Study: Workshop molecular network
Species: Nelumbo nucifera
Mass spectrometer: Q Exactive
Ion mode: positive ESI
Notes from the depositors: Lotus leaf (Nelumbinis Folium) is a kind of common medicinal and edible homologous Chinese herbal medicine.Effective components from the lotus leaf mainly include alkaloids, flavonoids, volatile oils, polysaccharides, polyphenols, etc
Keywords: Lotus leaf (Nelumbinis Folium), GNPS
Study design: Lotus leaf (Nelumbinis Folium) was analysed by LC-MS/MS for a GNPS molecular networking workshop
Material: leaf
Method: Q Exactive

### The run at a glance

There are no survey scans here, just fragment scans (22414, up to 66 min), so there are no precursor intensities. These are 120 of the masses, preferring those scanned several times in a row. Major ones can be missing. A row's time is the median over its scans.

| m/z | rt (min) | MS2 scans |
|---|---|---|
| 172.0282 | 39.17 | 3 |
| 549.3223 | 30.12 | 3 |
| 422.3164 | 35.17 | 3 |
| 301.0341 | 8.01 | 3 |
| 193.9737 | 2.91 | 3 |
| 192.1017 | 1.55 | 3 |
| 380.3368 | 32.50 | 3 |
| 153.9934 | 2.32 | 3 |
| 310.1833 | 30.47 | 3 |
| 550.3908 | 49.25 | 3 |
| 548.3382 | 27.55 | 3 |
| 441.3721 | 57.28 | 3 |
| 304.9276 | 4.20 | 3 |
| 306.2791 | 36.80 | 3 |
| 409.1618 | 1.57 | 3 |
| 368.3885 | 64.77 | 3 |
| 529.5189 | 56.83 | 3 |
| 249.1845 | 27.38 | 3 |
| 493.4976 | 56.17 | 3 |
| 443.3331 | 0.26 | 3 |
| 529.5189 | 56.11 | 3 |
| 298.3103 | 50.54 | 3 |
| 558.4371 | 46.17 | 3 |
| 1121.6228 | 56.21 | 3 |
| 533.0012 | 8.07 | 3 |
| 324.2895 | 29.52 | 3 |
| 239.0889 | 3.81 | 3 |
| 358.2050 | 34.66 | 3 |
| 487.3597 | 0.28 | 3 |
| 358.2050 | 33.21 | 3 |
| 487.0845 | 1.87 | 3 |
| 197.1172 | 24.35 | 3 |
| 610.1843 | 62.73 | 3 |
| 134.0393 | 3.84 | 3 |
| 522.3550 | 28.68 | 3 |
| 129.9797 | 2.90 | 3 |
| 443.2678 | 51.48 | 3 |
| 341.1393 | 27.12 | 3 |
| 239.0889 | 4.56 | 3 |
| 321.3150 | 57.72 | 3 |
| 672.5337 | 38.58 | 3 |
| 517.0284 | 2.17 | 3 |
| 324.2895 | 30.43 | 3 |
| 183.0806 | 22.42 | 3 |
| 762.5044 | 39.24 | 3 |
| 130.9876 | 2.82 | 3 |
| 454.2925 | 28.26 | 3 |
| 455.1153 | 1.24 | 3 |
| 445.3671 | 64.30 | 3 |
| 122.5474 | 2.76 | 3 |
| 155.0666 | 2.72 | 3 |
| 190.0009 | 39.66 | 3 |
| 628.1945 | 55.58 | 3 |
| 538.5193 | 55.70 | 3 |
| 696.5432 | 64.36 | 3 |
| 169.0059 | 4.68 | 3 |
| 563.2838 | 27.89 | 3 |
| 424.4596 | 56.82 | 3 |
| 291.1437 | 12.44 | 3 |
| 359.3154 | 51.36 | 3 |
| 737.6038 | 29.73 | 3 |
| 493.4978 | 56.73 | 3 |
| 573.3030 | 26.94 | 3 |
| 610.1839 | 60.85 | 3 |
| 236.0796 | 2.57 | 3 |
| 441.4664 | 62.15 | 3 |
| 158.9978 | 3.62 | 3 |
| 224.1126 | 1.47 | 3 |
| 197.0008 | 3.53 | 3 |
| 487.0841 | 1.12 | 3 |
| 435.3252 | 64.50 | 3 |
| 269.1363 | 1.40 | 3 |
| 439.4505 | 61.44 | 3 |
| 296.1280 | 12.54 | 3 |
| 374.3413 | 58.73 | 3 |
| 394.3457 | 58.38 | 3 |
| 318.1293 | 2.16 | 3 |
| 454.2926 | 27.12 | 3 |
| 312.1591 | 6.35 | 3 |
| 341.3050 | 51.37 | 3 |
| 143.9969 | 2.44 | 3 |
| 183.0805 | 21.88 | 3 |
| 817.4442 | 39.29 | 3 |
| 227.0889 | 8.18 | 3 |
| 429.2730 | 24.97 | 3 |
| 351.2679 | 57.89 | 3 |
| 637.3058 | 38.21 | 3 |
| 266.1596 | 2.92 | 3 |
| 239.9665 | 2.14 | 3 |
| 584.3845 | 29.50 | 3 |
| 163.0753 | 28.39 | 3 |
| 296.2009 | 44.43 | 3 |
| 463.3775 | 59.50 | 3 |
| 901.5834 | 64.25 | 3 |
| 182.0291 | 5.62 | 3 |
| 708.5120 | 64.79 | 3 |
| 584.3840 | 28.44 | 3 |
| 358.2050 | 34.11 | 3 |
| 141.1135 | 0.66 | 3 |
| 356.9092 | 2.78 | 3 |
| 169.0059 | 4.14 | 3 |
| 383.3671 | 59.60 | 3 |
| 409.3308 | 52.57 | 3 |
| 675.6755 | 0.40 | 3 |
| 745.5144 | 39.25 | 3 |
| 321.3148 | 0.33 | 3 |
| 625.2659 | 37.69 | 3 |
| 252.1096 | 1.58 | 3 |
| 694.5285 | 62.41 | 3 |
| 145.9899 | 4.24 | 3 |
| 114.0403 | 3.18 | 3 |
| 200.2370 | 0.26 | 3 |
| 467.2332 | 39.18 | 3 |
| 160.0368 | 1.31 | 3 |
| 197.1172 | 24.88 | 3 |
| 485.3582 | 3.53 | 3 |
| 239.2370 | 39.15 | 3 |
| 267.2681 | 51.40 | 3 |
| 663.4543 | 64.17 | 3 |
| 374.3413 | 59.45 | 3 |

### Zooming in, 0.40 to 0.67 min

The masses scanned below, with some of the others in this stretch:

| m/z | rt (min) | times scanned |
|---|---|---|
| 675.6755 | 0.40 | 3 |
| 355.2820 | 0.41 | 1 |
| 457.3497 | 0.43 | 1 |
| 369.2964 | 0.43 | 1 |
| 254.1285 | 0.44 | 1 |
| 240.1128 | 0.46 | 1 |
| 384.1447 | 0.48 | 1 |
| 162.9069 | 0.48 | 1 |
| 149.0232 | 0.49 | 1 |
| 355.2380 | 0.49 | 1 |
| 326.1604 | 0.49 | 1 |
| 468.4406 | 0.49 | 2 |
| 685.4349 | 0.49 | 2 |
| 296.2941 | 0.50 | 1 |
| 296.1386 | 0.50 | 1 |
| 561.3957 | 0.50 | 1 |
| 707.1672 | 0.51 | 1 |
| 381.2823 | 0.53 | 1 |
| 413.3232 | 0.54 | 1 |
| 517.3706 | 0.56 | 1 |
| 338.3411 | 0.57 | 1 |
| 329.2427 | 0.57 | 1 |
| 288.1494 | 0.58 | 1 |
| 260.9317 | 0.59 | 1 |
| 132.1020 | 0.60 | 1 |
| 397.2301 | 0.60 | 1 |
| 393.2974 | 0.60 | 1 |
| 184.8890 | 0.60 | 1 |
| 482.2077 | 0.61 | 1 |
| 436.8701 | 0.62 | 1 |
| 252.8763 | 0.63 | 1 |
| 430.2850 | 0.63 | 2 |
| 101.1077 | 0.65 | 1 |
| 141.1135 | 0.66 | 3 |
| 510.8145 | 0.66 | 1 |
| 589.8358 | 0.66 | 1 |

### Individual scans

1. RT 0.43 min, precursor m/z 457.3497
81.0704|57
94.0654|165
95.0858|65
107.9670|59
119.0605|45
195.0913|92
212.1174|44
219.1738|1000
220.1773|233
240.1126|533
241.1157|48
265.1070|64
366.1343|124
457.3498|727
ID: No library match. No formula scored well. By mass alone: 95.0858 C7H11+, 94.0654 C6H8N+, 81.0704 C6H9+.

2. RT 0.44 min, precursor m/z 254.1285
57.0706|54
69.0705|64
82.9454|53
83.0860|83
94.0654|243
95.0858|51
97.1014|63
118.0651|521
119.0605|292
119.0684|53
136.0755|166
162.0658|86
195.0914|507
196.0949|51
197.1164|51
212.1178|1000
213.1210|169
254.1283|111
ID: Ion C15H16N3O+, likely [M+H]+ of C15H15N3O; structure open. Estimated probability 0.91.
Structure candidates for C15H15N3O [M+H]+, most likely first: N-(N,N'-diphenylcarbamimidoyl)acetamide, CC(=O)NC(=Nc1ccccc1)Nc1ccccc1 (0.12); CC(=O)N(C(N)=Nc1ccccc1)c1ccccc1 (in silico) (0.04); other (0.84)
Peaks: 57.0706: C4H9+; 69.0705: C5H9+; 83.0860: C6H11+; 94.0654: C6H8N+; 95.0858: C7H11+; 118.0651: C8H8N+; 119.0605: C7H7N2+; 136.0755: C8H10NO+; 162.0658: C8H8N3O+ loss of C7H8; 195.0914: C13H11N2+ loss of C2H5NO; 212.1178: C13H14N3+ loss of C2H2O; 254.1283: C15H16N3O+ precursor

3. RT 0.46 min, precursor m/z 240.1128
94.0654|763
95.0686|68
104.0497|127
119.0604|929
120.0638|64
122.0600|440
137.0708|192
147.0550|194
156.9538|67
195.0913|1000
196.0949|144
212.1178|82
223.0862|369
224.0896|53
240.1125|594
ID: Composition C14H14N3O+; not identified further. Estimated probability 0.99.
Peaks: 94.0654: C6H8N+; 104.0497: C7H6N+; 119.0604: C7H7N2+; 122.0600: C7H8NO+; 137.0708: C7H9N2O+; 147.0550: C8H7N2O+ loss of C6H7N; 195.0913: C13H11N2+ loss of CH3NO; 212.1178: C13H14N3+ loss of CO; 223.0862: C14H11N2O+ loss of NH3; 240.1125: C14H14N3O+ precursor

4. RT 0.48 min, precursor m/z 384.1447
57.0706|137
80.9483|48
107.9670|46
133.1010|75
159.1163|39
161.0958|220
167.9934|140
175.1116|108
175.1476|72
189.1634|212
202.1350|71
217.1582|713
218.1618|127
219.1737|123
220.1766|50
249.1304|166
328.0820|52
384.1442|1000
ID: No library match. No formula scored well. By mass alone: 133.1010 C10H13+.

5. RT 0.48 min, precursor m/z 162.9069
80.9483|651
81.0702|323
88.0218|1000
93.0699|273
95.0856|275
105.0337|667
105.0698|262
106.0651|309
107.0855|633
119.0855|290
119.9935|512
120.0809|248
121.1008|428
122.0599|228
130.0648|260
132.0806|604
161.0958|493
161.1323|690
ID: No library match. No formula scored well.

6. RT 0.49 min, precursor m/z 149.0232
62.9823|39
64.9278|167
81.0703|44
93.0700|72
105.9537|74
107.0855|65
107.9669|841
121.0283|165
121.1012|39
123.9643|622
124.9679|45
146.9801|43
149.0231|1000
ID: Ion formula probably C8H5O3+. Much of the strong signal is not assigned to this ion.

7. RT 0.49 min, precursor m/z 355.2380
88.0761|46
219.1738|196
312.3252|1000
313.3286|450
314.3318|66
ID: Ion C22H31N2O2+, likely [M+H]+ of C22H30N2O2; structure open. Much of the strong signal is not assigned to this ion.

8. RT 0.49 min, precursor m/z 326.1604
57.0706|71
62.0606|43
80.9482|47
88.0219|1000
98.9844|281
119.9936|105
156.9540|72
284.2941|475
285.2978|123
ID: [M+H]+ of C17H27NOS2; a weak lead is CN(C)C(=S)Sc1cc(C(C)(C)C)c(O)c(C(C)(C)C)c1 or something close to it. Estimated probability 0.52.
Structure candidates for C17H27NOS2 [M+H]+, most likely first: CN(C)C(=S)Sc1cc(C(C)(C)C)c(O)c(C(C)(C)C)c1 (0.41); other (0.59)
Peaks: 57.0706: C4H9+; 62.0606: C2H8NO+; 88.0219: C3H6NS+; 119.9936: C3H6NS2+

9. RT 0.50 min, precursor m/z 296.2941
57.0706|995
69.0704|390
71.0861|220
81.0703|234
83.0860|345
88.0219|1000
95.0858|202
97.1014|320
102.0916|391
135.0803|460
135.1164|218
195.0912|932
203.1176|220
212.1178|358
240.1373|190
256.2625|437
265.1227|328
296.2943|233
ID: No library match. No formula scored well. By mass alone: 102.0916 C5H12NO+, 97.1014 C7H13+, 95.0858 C7H11+, 83.0860 C6H11+, 81.0703 C6H9+, 69.0704 C5H9+.

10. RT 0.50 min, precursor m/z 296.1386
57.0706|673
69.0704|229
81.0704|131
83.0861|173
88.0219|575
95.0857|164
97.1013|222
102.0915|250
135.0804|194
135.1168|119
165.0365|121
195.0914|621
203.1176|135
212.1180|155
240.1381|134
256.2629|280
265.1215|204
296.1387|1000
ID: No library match. No formula scored well. By mass alone: 135.1168 C10H15+, 135.0804 C9H11O+, 102.0915 C5H12NO+, 97.1013 C7H13+, 95.0857 C7H11+, 83.0861 C6H11+, 81.0704 C6H9+, 69.0704 C5H9+.

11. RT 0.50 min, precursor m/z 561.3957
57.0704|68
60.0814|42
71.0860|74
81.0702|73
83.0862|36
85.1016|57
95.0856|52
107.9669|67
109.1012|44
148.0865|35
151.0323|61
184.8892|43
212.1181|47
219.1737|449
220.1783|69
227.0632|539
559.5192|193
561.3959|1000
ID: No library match. No formula scored well. By mass alone: 109.1012 C8H13+, 95.0856 C7H11+, 85.1016 C6H13+, 81.0702 C6H9+, 71.0860 C5H11+, 57.0704 C4H9+.

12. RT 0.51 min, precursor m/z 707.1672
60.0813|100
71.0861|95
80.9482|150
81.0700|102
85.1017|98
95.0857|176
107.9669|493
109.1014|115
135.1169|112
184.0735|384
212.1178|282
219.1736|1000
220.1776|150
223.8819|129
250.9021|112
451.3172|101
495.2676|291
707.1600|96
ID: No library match. No formula scored well. By mass alone: 135.1169 C10H15+, 109.1014 C8H13+, 95.0857 C7H11+, 85.1017 C6H13+, 81.0700 C6H9+, 71.0861 C5H11+.

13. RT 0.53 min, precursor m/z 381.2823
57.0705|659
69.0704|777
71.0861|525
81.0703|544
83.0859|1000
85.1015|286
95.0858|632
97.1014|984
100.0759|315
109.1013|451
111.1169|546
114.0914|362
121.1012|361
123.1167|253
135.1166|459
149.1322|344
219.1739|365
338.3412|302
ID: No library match. No formula scored well. By mass alone: 149.1322 C11H17+, 135.1166 C10H15+, 123.1167 C9H15+, 121.1012 C9H13+, 114.0914 C6H12NO+, 111.1169 C8H15+, 109.1013 C8H13+, 100.0759 C5H10NO+, 97.1014 C7H13+, 95.0858 C7H11+, 85.1015 C6H13+, 83.0859 C6H11+, 81.0703 C6H9+, 71.0861 C5H11+, 69.0704 C5H9+.

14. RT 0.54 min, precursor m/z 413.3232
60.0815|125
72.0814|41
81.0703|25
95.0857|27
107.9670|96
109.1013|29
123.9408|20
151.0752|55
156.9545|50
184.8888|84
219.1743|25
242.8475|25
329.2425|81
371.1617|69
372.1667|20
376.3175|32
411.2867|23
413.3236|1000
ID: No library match. No formula scored well. By mass alone: 109.1013 C8H13+, 95.0857 C7H11+, 81.0703 C6H9+.

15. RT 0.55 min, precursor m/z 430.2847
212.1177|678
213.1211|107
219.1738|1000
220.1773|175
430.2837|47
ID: Ion formula probably C28H36N3O+. Estimated probability 0.63.
Structure candidates for C28H35N3O [M+H]+, most likely first: CC(C)(C)c1cc(CNC(=Nc2ccccc2)Nc2ccccc2)cc(C(C)(C)C)c1O (in silico) (0.13); other (0.87)
Peaks: 212.1177: C13H14N3+; 219.1738: C15H23O+; 430.2837: C28H36N3O+ precursor

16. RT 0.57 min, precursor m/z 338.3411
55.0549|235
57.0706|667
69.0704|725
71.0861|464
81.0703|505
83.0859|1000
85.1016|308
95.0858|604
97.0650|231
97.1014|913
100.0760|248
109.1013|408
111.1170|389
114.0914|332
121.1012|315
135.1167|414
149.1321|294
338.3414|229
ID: Probably FA 22:1 amide, C22H43NO, as [M+H]+. Estimated probability 0.85.
Peaks: 55.0549: C4H7+; 57.0706: C4H9+; 69.0704: C5H9+; 71.0861: C5H11+; 81.0703: C6H9+; 83.0859: C6H11+; 85.1016: C6H13+; 95.0858: C7H11+; 97.0650: C6H9O+; 97.1014: C7H13+; 100.0760: C5H10NO+; 109.1013: C8H13+; 111.1170: C8H15+; 114.0914: C6H12NO+; 121.1012: C9H13+; 135.1167: C10H15+; 149.1321: C11H17+; 338.3414: C22H44NO+ precursor

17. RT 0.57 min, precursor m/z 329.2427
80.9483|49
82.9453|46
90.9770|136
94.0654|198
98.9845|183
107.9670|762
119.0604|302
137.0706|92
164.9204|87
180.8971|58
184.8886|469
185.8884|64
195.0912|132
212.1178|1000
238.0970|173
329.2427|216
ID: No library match. No formula scored well. By mass alone: 119.0604 C7H7N2+, 94.0654 C6H8N+.

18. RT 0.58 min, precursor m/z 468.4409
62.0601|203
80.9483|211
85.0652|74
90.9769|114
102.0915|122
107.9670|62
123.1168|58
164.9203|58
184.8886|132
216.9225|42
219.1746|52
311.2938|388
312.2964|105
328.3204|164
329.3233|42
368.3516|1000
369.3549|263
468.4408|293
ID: [M+H]+ of C29H57NO3; a weak lead is CCCCCCCCCCCCCCCCCC(=O)OCCN1C(C)(C)CC(O)CC1(C)C or something close to it. Estimated probability 0.52.
Structure candidates for C29H57NO3 [M+H]+, most likely first: CCCCCCCCCCCCCCCCCC(=O)OCCN1C(C)(C)CC(O)CC1(C)C (0.35); other (0.65)
Peaks: 62.0601: C2H8NO+; 85.0652: C5H9O+; 102.0915: C5H12NO+; 123.1168: C9H15+; 219.1746: C15H23O+; 311.2938: C20H39O2+; 328.3204: C20H42NO2+; 368.3516: C23H46NO2+; 468.4408: C29H58NO3+ precursor

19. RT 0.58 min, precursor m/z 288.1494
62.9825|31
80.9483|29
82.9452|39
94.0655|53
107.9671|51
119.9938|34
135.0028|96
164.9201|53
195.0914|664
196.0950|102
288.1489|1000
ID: [M+H]+ of C19H17N3; best candidate, uncertain: Triphenylguanidine, c1ccc(N=C(Nc2ccccc2)Nc2ccccc2)cc1. Estimated probability 0.67. Class: Benzene and substituted derivatives. This scan alone may not settle the call.
Structure candidates for C19H17N3 [M+H]+, most likely first: Triphenylguanidine, c1ccc(N=C(Nc2ccccc2)Nc2ccccc2)cc1 (0.67); C.I. Basic Red 9, N=C1C=CC(=C(c2ccc(N)cc2)c2ccc(N)cc2)C=C1 (0.03); other (0.30)
Peaks: 94.0655: C6H8N+; 195.0914: C13H11N2+ loss of C6H7N; 288.1489: C19H18N3+ precursor

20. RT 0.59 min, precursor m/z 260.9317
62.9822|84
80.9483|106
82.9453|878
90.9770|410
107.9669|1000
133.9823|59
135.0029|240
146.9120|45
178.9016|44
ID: Reads as inorganic or metal-containing ion. Estimated probability 0.65.

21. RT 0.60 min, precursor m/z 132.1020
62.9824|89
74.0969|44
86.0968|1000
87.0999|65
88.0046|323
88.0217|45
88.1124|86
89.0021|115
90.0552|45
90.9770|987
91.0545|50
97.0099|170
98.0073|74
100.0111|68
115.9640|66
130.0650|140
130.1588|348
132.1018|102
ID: Composition C6H14NO2+; not identified further. Much of the strong signal is not assigned to this ion.

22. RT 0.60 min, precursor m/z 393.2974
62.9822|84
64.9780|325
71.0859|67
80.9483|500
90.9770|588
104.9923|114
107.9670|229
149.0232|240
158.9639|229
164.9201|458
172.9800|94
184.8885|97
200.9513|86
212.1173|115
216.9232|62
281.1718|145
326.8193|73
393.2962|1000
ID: Ion formula probably C22H42NaO4+. This spectrum alone may not be enough to confirm it. Much of the strong signal is not assigned to this ion.

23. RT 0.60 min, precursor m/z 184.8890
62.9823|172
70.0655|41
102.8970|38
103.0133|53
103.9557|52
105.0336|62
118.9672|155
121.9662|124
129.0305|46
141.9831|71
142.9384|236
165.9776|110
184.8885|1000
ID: Reads as inorganic or metal-containing ion. Estimated probability 0.65.

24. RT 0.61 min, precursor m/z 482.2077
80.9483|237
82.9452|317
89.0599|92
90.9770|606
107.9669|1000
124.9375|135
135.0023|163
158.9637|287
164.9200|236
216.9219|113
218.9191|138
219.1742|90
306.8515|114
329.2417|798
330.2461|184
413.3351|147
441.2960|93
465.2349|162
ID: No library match. No formula scored well. By mass alone: 89.0599 C4H9O2+.

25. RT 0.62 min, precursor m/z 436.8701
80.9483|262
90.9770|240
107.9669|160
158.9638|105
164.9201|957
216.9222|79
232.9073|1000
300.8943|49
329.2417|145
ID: Reads as inorganic or metal-containing ion. Estimated probability 0.80.

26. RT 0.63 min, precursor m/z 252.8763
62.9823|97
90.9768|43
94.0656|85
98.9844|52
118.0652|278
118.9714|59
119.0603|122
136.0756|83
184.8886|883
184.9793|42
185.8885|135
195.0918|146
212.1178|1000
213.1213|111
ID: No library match. No formula scored well.

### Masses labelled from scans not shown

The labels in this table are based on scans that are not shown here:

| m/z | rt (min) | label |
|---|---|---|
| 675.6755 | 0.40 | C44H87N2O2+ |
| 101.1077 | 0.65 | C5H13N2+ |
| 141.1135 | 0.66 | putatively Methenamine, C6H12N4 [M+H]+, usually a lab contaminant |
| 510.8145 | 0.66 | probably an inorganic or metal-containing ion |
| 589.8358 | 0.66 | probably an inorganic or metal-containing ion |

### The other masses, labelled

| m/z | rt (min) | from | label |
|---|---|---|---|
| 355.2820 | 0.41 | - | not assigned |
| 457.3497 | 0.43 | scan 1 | not assigned |
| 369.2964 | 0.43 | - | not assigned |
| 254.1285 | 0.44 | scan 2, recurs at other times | probably C15H15N3O [M+H]+ (perhaps background, or a peak's tail) |
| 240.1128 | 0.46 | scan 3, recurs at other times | C14H14N3O+ (perhaps background, or a peak's tail) |
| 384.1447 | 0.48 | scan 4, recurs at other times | not assigned (perhaps background, or a peak's tail) |
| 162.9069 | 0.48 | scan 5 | not assigned |
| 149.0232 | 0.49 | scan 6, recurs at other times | tentatively C8H5O3+ (the spectrum may be mixed) (perhaps background, or a peak's tail) |
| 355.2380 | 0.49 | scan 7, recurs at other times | probably C22H30N2O2 [M+H]+ (the spectrum may be mixed) (perhaps background, or a peak's tail) |
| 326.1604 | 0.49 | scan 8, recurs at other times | tentatively CN(C)C(=S)Sc1cc(C(C)(C)C)c(O)c(C(C)(C)C)c1 or an isomer, C17H27NOS2 [M+H]+ (perhaps background, or a peak's tail) |
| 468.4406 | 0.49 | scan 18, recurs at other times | tentatively CCCCCCCCCCCCCCCCCC(=O)OCCN1C(C)(C)CC(O)CC1(C)C or an isomer, C29H57NO3 [M+H]+, usually a lab contaminant (perhaps background, or a peak's tail) |
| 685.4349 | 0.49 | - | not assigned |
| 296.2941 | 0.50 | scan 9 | not assigned |
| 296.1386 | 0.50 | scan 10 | not assigned |
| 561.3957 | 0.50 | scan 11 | not assigned |
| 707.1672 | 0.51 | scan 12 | not assigned |
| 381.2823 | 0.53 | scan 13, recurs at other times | not assigned (perhaps background, or a peak's tail) |
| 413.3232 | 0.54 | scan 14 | not assigned |
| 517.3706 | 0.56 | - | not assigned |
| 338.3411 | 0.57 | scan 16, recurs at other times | likely FA 22:1 amide, C22H43NO [M+H]+, usually a lab contaminant (perhaps background, or a peak's tail) |
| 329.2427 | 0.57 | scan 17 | not assigned |
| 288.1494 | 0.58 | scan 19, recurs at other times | tentatively Triphenylguanidine, C19H17N3 [M+H]+, usually a lab contaminant (perhaps background, or a peak's tail) |
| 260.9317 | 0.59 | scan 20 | probably an inorganic or metal-containing ion |
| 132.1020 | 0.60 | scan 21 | probably C6H14NO2+ (the spectrum may be mixed) |
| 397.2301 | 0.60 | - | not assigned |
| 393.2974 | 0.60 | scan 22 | tentatively C22H42NaO4+ (the spectrum may be mixed) |
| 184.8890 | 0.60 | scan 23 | probably an inorganic or metal-containing ion |
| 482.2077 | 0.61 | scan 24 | not assigned |
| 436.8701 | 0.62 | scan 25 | probably an inorganic or metal-containing ion |
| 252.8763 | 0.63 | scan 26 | not assigned |
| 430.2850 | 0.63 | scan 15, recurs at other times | tentatively C28H36N3O+ (perhaps background, or a peak's tail) |